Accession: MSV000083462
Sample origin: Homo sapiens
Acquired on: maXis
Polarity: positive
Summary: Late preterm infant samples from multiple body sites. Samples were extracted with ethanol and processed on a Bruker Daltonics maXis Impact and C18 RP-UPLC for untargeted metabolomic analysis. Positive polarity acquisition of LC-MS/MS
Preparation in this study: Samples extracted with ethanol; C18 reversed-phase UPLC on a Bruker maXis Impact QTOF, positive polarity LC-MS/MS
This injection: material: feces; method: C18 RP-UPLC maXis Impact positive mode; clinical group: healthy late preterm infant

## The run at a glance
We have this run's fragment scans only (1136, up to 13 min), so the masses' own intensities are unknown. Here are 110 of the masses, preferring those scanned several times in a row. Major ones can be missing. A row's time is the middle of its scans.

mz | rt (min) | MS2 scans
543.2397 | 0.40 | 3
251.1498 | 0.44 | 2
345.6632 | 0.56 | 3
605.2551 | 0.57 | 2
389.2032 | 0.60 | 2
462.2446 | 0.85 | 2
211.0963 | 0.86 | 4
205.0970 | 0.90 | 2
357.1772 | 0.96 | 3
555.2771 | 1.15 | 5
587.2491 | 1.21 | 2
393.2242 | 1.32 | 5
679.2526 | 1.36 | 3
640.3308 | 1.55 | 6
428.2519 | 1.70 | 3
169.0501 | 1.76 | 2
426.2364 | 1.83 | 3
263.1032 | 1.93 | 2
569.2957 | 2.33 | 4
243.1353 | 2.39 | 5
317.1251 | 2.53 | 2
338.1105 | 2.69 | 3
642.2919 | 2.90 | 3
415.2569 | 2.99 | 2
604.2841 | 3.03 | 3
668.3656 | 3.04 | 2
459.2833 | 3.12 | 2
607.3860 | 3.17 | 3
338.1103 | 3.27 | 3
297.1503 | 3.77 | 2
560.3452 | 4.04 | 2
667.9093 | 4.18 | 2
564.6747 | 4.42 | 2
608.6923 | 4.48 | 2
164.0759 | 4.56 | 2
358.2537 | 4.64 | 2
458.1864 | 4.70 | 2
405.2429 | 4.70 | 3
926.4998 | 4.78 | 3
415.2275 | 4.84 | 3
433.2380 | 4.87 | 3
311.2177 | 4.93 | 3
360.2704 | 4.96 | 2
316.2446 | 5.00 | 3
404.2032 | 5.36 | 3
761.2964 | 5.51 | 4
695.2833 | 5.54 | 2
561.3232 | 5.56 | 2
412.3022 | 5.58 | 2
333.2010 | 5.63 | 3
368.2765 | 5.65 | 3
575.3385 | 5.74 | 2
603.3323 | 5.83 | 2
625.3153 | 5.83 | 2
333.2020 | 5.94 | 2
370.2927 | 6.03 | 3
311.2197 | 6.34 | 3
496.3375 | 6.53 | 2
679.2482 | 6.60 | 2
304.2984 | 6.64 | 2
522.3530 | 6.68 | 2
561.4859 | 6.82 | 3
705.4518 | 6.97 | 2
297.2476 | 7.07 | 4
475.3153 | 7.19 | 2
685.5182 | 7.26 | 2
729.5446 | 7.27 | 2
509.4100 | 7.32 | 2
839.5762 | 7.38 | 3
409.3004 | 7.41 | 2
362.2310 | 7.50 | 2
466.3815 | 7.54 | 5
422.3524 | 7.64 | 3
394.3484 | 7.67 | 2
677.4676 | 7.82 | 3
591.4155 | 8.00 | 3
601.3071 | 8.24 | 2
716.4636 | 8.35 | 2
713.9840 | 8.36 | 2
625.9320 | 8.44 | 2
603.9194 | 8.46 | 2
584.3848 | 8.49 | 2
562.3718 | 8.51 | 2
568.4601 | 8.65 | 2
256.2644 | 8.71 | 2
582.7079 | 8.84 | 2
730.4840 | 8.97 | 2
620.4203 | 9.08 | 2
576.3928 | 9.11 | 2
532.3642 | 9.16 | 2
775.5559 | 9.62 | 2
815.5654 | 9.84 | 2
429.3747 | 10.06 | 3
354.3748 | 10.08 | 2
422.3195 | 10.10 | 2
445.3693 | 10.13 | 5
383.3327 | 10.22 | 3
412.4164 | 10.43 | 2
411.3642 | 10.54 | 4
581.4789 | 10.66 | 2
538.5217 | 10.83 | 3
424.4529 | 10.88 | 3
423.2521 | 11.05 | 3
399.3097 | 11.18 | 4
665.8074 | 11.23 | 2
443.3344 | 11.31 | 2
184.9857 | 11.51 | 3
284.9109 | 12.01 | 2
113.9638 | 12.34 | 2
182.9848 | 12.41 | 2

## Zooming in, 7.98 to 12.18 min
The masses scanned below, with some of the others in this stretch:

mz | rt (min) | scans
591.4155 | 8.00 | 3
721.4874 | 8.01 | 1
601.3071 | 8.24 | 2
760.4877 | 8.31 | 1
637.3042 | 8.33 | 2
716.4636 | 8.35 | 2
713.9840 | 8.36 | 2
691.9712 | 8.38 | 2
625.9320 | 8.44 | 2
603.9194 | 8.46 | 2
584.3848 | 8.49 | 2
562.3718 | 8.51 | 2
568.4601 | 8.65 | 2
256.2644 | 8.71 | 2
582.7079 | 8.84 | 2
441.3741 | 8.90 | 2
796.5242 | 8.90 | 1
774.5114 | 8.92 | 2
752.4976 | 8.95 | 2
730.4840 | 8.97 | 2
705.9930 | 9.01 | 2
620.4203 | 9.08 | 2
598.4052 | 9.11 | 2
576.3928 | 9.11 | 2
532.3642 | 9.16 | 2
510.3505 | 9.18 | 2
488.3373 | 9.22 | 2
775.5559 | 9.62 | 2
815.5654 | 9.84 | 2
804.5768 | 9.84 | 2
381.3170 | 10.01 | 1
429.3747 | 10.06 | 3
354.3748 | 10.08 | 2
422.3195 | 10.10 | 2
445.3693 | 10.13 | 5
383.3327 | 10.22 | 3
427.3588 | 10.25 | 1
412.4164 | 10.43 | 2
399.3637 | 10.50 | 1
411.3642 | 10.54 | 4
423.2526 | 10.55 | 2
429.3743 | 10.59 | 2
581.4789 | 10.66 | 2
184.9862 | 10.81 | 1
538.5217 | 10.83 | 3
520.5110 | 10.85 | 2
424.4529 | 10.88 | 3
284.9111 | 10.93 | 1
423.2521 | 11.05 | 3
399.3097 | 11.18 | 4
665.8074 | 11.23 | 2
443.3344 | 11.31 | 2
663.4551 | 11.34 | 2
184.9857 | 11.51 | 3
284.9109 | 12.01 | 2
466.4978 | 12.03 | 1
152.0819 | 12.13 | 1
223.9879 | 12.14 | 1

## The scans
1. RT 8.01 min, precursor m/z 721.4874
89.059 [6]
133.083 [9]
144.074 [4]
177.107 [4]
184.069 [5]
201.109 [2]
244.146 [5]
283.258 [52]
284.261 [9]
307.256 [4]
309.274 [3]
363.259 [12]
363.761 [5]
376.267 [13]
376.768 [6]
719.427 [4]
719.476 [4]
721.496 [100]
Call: Ion formula probably C39H70NaO10+. This spectrum alone may not be enough to confirm it.

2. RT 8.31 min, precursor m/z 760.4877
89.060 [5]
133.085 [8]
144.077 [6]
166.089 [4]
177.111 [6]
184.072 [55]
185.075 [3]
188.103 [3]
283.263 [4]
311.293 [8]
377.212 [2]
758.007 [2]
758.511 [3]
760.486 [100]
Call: A weak lead: PS O-37:7, C43H72NO9P, [M+H-H2O]+.
Fragment ions: 760.486 C43H71NO8P+ (precursor); 311.293 C20H39O2+; 283.263 C18H35O2+; 184.072 C5H15NO4P+

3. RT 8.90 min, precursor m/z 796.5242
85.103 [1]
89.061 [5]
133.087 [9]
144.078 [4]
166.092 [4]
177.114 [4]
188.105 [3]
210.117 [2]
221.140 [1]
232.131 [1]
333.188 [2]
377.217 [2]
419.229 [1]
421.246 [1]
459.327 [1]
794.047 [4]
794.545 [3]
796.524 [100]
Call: Ion C40H78NO12S+, likely [M+H]+ of C40H77NO12S; structure open. Likely class: Sphingolipids. This scan alone may not settle the call.
Fragment ions: 796.524 C40H78NO12S+ (precursor); 221.140 C10H21O5+; 210.117 C8H20NO3S+; 177.114 C8H17O4+; 166.092 C6H16NO2S+; 133.087 C6H13O3+; 89.061 C4H9O2+; 85.103 C6H13+

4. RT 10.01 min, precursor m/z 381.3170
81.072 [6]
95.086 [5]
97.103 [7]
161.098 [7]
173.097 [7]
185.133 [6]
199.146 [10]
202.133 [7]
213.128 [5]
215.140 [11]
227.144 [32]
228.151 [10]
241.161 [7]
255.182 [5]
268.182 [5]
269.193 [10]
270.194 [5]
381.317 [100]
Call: Ion formula probably C27H41O+. This scan alone may not settle the call.
Fragment ions: 381.317 C27H41O+ (precursor); 269.193 C19H25O+; 241.161 C17H21O+; 227.144 C16H19O+; 213.128 C15H17O+; 185.133 C14H17+; 173.097 C12H13O+; 161.098 C11H13O+; 97.103 C7H13+; 95.086 C7H11+
Chance of each structure: 0.18 CC(C)CCCC(C)C1CCC2=C3C=CC4CC(=O)CCC4(C)C3=CCC21C as [M+H]+; 0.03 CC(C)CCCC(C)C1CCC2C3=C(CCC21C)C1(C)CCC(O)CC1=CC3=O as [M+H-H2O]+; 0.79 not listed

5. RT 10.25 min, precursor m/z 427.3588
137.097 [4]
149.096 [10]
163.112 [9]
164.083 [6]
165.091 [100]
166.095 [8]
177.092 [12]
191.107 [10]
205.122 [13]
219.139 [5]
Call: Ion formula probably C29H47O2+. This scan alone may not settle the call.
Fragment ions: 219.139 C14H19O2+; 205.122 C13H17O2+; 191.107 C12H15O2+; 177.092 C11H13O2+; 165.091 C10H13O2+; 163.112 C11H15O+; 149.096 C10H13O+; 137.097 C9H13O+
Chance of each structure for C29H46O2 [M+H]+: 0.34 CC(C)=CCCC(C)=CCCC(C)CCCC1(C)CCc2c(C)c(O)c(C)c(C)c2O1; 0.66 not listed

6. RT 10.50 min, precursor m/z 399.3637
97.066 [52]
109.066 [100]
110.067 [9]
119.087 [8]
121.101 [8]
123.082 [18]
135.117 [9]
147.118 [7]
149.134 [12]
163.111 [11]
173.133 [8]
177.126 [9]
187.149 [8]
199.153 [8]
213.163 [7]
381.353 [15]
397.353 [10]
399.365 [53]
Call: [M+H]+ of C28H46O; best candidate, uncertain: campest-4-en-3-one, CC(C)C(C)CCC(C)C1CCC2C3CCC4=CC(=O)CCC4(C)C3CCC12C. Likely class: Steroids and steroid derivatives.
Fragment ions: 399.365 C28H47O+ (precursor); 381.353 C28H45+ (H2O lost); 213.163 C16H21+; 187.149 C14H19+; 177.126 C12H17O+; 173.133 C13H17+; 163.111 C11H15O+; 149.134 C11H17+; 147.118 C11H15+; 135.117 C10H15+; 123.082 C8H11O+; 121.101 C9H13+; 119.087 C9H11+; 109.066 C7H9O+; 97.066 C6H9O+
Chance of each structure for C28H46O [M+H]+: 0.66 campest-4-en-3-one, CC(C)C(C)CCC(C)C1CCC2C3CCC4=CC(=O)CCC4(C)C3CCC12C; 0.03 CCC(C)CCCC(C)C1CCC2C3CCC4=CC(=O)CCC4(C)C3CCC12C; 0.31 not listed

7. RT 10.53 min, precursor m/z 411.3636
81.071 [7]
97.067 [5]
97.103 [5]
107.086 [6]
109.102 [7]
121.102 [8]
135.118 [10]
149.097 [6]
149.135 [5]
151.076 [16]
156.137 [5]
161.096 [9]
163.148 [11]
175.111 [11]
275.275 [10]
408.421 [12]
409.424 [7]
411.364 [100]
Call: Ion formula probably C29H47O+. Likely class: Steroids and steroid derivatives.
Fragment ions: 411.364 C29H47O+ (precursor); 275.275 C20H35+; 175.111 C12H15O+; 163.148 C12H19+; 161.096 C11H13O+; 149.135 C11H17+; 149.097 C10H13O+; 135.118 C10H15+; 121.102 C9H13+; 109.102 C8H13+; 107.086 C8H11+; 97.103 C7H13+; 97.067 C6H9O+; 81.071 C6H9+

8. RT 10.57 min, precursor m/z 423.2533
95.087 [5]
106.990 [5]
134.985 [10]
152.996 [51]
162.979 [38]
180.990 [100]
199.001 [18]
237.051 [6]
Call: [M+H]+ of C20H39O7P; best candidate, uncertain: dibutyl 2-dibutoxyphosphorylbutanedioate, CCCCOC(=O)CC(C(=O)OCCCC)P(=O)(OCCCC)OCCCC. This scan alone may not settle the call.
Fragment ions: 237.051 C8H14O6P+; 180.990 C4H6O6P+; 162.979 C4H4O5P+; 152.996 C3H6O5P+; 134.985 C3H4O4P+; 106.990 C2H4O3P+; 95.087 C7H11+
Chance of each structure for C20H39O7P [M+H]+: 0.55 dibutyl 2-dibutoxyphosphorylbutanedioate, CCCCOC(=O)CC(C(=O)OCCCC)P(=O)(OCCCC)OCCCC; 0.45 not listed

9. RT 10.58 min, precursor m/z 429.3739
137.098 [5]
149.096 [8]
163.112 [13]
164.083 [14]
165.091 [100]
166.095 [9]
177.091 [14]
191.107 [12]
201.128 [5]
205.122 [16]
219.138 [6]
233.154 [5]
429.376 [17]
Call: Ion C29H49O2+, likely [M+H]+ of C29H48O2; structure open. Likely class: Prenol lipids.
Fragment ions: 429.376 C29H49O2+ (precursor); 233.154 C15H21O2+; 219.138 C14H19O2+; 205.122 C13H17O2+; 201.128 C14H17O+; 191.107 C12H15O2+; 177.091 C11H13O2+; 165.091 C10H13O2+; 163.112 C11H15O+; 149.096 C10H13O+; 137.098 C9H13O+

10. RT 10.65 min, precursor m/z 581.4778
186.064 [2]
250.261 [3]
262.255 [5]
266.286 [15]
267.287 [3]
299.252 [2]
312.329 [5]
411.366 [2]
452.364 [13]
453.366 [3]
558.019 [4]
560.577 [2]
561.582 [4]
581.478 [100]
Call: Ion formula probably C33H66NaO6+. Another ion of the same compound would help confirm this.

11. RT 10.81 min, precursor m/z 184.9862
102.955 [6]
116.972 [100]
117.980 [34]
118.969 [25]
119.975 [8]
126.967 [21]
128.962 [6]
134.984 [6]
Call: Reads as inorganic or metal-containing ion.

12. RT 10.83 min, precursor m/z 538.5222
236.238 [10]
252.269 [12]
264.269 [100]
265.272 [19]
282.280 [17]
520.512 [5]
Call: Likely the lipid Cer 34:1;O2 (C34H67NO3, [M+H]+).
Fragment ions: 520.512 C34H66NO2+ (H2O lost); 282.280 C18H36NO+; 264.269 C18H34N+; 252.269 C17H34N+; 236.238 C16H30N+

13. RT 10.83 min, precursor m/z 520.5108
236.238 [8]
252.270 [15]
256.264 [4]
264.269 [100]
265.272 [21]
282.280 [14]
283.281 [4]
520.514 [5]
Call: Comes out with scan 12, and together they fit one molecule, C34H67NO3, as [M+H]+ there and [M+H-H2O]+ here. Likely the lipid Cer 34:1;O2 (C34H67NO3, [M+H-H2O]+).
Fragment ions: 520.514 C34H66NO2+ (precursor); 282.280 C18H36NO+; 264.269 C18H34N+; 256.264 C16H34NO+; 252.270 C17H34N+; 236.238 C16H30N+

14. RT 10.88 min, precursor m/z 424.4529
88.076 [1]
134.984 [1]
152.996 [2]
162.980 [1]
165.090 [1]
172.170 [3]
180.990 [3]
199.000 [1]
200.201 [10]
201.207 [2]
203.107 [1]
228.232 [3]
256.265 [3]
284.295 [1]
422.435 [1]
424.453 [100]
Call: Ion C28H58NO+, likely [M+H]+ of C28H57NO; structure open. Likely class: Fatty Acyls. This scan alone may not settle the call.
Fragment ions: 424.453 C28H58NO+ (precursor); 284.295 C18H38NO+; 256.265 C16H34NO+; 228.232 C14H30NO+; 200.201 C12H26NO+; 172.170 C10H22NO+; 88.076 C4H10NO+
Chance of each structure for C28H57NO [M+H]+: 0.41 N-hexadecyldodecanamide, CCCCCCCCCCCCCCCCNC(=O)CCCCCCCCCCC; 0.13 N-dodecylhexadecanamide, CCCCCCCCCCCCCCCC(=O)NCCCCCCCCCCCC; 0.07 N-octadecyldecanamide, CCCCCCCCCCCCCCCCCCNC(=O)CCCCCCCCC; 0.04 N-octylicosanamide, CCCCCCCCCCCCCCCCCCCC(=O)NCCCCCCCC; 0.03 N-tetradecyltetradecanamide, CCCCCCCCCCCCCCNC(=O)CCCCCCCCCCCCC; 0.32 not listed

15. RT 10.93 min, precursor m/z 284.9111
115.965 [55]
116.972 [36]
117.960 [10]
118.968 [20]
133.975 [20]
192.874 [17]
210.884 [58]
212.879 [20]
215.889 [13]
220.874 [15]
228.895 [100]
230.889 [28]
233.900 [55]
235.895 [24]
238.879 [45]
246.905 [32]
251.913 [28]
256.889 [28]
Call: Reads as inorganic or metal-containing ion.

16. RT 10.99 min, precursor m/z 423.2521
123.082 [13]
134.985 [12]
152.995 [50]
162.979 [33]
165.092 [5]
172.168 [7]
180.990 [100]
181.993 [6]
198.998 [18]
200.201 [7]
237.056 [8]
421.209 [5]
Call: [M+H]+ of C20H39O7P; best candidate, uncertain: dibutyl 2-dibutoxyphosphorylbutanedioate, CCCCOC(=O)CC(C(=O)OCCCC)P(=O)(OCCCC)OCCCC. This scan alone may not settle the call.
Fragment ions: 180.990 C4H6O6P+; 165.092 C10H13O2+; 162.979 C4H4O5P+; 152.995 C3H6O5P+; 134.985 C3H4O4P+; 123.082 C8H11O+
Chance of each structure for C20H39O7P [M+H]+: 0.58 dibutyl 2-dibutoxyphosphorylbutanedioate, CCCCOC(=O)CC(C(=O)OCCCC)P(=O)(OCCCC)OCCCC; 0.42 not listed

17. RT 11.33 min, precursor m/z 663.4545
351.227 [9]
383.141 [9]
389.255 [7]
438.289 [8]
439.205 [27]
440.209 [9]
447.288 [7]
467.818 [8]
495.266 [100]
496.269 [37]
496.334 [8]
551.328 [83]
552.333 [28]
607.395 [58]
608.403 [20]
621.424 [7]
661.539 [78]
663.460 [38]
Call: Tentatively Tris(2,4-di-tert-butylphenyl)phosphate, CC(C)(C)c1ccc(OP(=O)(Oc2ccc(C(C)(C)C)cc2C(C)(C)C)Oc2ccc(C(C)(C)C)cc2C(C)(C)C)c(C(C)(C)C)c1 or a related isomer (C42H63O4P, [M+H]+). Likely class: Organic phosphoric acids and derivatives.
Fragment ions: 663.460 C42H64O4P+ (precursor); 607.395 C38H56O4P+ (C4H8 lost); 551.328 C34H48O4P+; 495.266 C30H40O4P+; 439.205 C26H32O4P+; 383.141 C22H24O4P+
Chance of each structure for C42H63O4P [M+H]+: 0.45 Tris(2,4-di-tert-butylphenyl)phosphate, CC(C)(C)c1ccc(OP(=O)(Oc2ccc(C(C)(C)C)cc2C(C)(C)C)Oc2ccc(C(C)(C)C)cc2C(C)(C)C)c(C(C)(C)C)c1; 0.10 tris(3,5-ditert-butylphenyl) phosphate, CC(C)(C)c1cc(OP(=O)(Oc2cc(C(C)(C)C)cc(C(C)(C)C)c2)Oc2cc(C(C)(C)C)cc(C(C)(C)C)c2)cc(C(C)(C)C)c1; 0.07 tris(3,4-ditert-butylphenyl) phosphate, CC(C)(C)c1ccc(OP(=O)(Oc2ccc(C(C)(C)C)c(C(C)(C)C)c2)Oc2ccc(C(C)(C)C)c(C(C)(C)C)c2)cc1C(C)(C)C; 0.05 tris(2,5-ditert-butylphenyl) phosphate, CC(C)(C)c1ccc(C(C)(C)C)c(OP(=O)(Oc2cc(C(C)(C)C)ccc2C(C)(C)C)Oc2cc(C(C)(C)C)ccc2C(C)(C)C)c1; 0.33 not listed

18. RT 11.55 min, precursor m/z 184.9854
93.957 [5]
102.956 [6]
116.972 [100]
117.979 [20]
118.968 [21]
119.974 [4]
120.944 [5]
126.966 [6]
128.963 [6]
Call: Reads as inorganic or metal-containing ion.

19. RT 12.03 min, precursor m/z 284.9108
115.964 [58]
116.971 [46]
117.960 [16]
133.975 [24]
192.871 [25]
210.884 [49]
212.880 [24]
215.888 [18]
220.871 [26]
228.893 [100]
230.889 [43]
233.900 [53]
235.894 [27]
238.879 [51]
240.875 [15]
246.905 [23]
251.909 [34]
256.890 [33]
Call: Reads as inorganic or metal-containing ion.

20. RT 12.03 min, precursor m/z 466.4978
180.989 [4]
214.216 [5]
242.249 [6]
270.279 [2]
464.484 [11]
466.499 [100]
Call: Ion formula probably C31H64NO+. This scan alone may not settle the call.

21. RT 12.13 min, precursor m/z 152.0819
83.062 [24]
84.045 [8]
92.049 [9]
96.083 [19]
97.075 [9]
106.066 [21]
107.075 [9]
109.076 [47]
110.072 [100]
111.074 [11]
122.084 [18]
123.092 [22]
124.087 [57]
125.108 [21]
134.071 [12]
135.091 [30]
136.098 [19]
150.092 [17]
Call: Ion C7H10N3O+, likely [M+H]+ of C7H9N3O; structure open.
Fragment ions: 134.071 C7H8N3+ (H2O lost); 124.087 C6H10N3+ (CO lost); 110.072 C5H8N3+ (C2H2O lost); 109.076 C6H9N2+ (HNCO lost); 97.075 C5H9N2+ (C2HNO lost); 96.083 C6H10N+ (CN2O lost); 92.049 C6H6N+ (CH4N2O lost); 84.045 C4H6NO+ (C3H4N2 lost); 83.062 C4H7N2+ (C3H3NO lost)
Chance of each structure for C7H11N3O2 [M+H-H2O]+: 0.17 1-Methyl-L-histidine, Cn1cnc(CC(N)C(=O)O)c1; 0.83 not listed

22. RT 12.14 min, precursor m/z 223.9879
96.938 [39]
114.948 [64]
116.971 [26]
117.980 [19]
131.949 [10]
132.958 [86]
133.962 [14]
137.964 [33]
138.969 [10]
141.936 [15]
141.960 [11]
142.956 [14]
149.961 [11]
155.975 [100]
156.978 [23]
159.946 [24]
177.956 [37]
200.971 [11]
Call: Reads as inorganic or metal-containing ion.

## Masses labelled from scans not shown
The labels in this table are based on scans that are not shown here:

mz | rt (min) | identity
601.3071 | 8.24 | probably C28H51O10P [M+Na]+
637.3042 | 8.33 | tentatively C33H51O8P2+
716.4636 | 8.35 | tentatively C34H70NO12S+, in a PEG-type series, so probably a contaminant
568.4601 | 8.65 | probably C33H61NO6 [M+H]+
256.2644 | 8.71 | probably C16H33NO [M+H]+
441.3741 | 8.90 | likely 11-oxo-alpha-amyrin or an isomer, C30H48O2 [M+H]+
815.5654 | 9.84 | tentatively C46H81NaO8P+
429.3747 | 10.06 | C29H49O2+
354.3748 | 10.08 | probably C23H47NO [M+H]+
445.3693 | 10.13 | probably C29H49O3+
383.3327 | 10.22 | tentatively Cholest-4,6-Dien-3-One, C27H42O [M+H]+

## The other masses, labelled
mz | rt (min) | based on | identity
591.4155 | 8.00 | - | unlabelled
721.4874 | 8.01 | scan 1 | tentatively C39H70NaO10+
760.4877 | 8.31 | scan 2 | tentatively PS O-37:7, C43H72NO9P [M+H-H2O]+, though it lies in a PEG-type series
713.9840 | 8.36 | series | probably an ethoxylated polymer, one of a series 44.026 Da apart in neutral mass
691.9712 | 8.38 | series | probably an ethoxylated polymer, one of a series 44.026 Da apart in neutral mass
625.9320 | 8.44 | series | probably an ethoxylated polymer, one of a series 44.026 Da apart in neutral mass
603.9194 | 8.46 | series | probably an ethoxylated polymer, one of a series 44.026 Da apart in neutral mass
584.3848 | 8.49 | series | probably an ethoxylated polymer, one of a series 44.026 Da apart in neutral mass
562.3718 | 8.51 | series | probably an ethoxylated polymer, one of a series 44.026 Da apart in neutral mass
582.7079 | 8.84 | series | probably an ethoxylated polymer, one of a series 44.026 Da apart in neutral mass
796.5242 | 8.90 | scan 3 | probably C40H77NO12S [M+H]+, in a PEG-type series, so probably a contaminant
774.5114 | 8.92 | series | probably an ethoxylated polymer, one of a series 44.026 Da apart in neutral mass
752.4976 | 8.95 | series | probably an ethoxylated polymer, one of a series 44.026 Da apart in neutral mass
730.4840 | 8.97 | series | probably an ethoxylated polymer, one of a series 44.026 Da apart in neutral mass
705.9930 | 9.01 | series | probably an ethoxylated polymer, one of a series 44.026 Da apart in neutral mass
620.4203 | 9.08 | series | probably an ethoxylated polymer, one of a series 44.026 Da apart in neutral mass
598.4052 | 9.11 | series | probably an ethoxylated polymer, one of a series 44.026 Da apart in neutral mass
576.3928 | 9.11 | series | probably an ethoxylated polymer, one of a series 44.026 Da apart in neutral mass
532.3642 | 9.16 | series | probably an ethoxylated polymer, one of a series 44.026 Da apart in neutral mass
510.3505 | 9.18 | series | probably an ethoxylated polymer, one of a series 44.026 Da apart in neutral mass
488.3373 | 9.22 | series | probably an ethoxylated polymer, one of a series 44.026 Da apart in neutral mass
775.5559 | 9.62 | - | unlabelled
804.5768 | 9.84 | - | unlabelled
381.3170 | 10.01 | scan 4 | tentatively C27H41O+
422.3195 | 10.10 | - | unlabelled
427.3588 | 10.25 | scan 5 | tentatively C29H47O2+
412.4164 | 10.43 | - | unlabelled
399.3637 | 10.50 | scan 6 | tentatively campest-4-en-3-one, C28H46O [M+H]+
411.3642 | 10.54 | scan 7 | tentatively C29H47O+
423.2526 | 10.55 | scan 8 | tentatively dibutyl 2-dibutoxyphosphorylbutanedioate, C20H39O7P [M+H]+, usually a lab contaminant
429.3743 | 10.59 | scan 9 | probably C29H48O2 [M+H]+
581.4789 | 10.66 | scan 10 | tentatively C33H66NaO6+
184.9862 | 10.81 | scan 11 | probably an inorganic or metal-containing ion
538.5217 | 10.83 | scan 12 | likely Cer 34:1;O2, C34H67NO3 [M+H]+
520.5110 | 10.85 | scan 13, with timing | probably [M+H-H2O]+ of the molecule that gives 538.5217 (likely Cer 34:1;O2)
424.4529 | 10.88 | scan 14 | probably C28H57NO [M+H]+
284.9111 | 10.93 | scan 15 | probably an inorganic or metal-containing ion
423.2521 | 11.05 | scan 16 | tentatively dibutyl 2-dibutoxyphosphorylbutanedioate, C20H39O7P [M+H]+, usually a lab contaminant
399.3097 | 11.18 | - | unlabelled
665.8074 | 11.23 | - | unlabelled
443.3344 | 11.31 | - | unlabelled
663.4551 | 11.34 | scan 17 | tentatively Tris(2,4-di-tert-butylphenyl)phosphate or an isomer, C42H63O4P [M+H]+, usually a lab contaminant
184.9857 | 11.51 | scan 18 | probably an inorganic or metal-containing ion
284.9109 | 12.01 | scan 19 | probably an inorganic or metal-containing ion
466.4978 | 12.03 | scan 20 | tentatively C31H64NO+
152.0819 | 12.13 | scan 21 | probably C7H9N3O [M+H]+
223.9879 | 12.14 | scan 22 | probably an inorganic or metal-containing ion

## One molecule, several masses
- At 10.83 min, 2 masses probably come from one molecule, likely Cer 34:1;O2 (C34H67NO3): 538.5217 [M+H]+ and 520.5110 [M+H-H2O]+.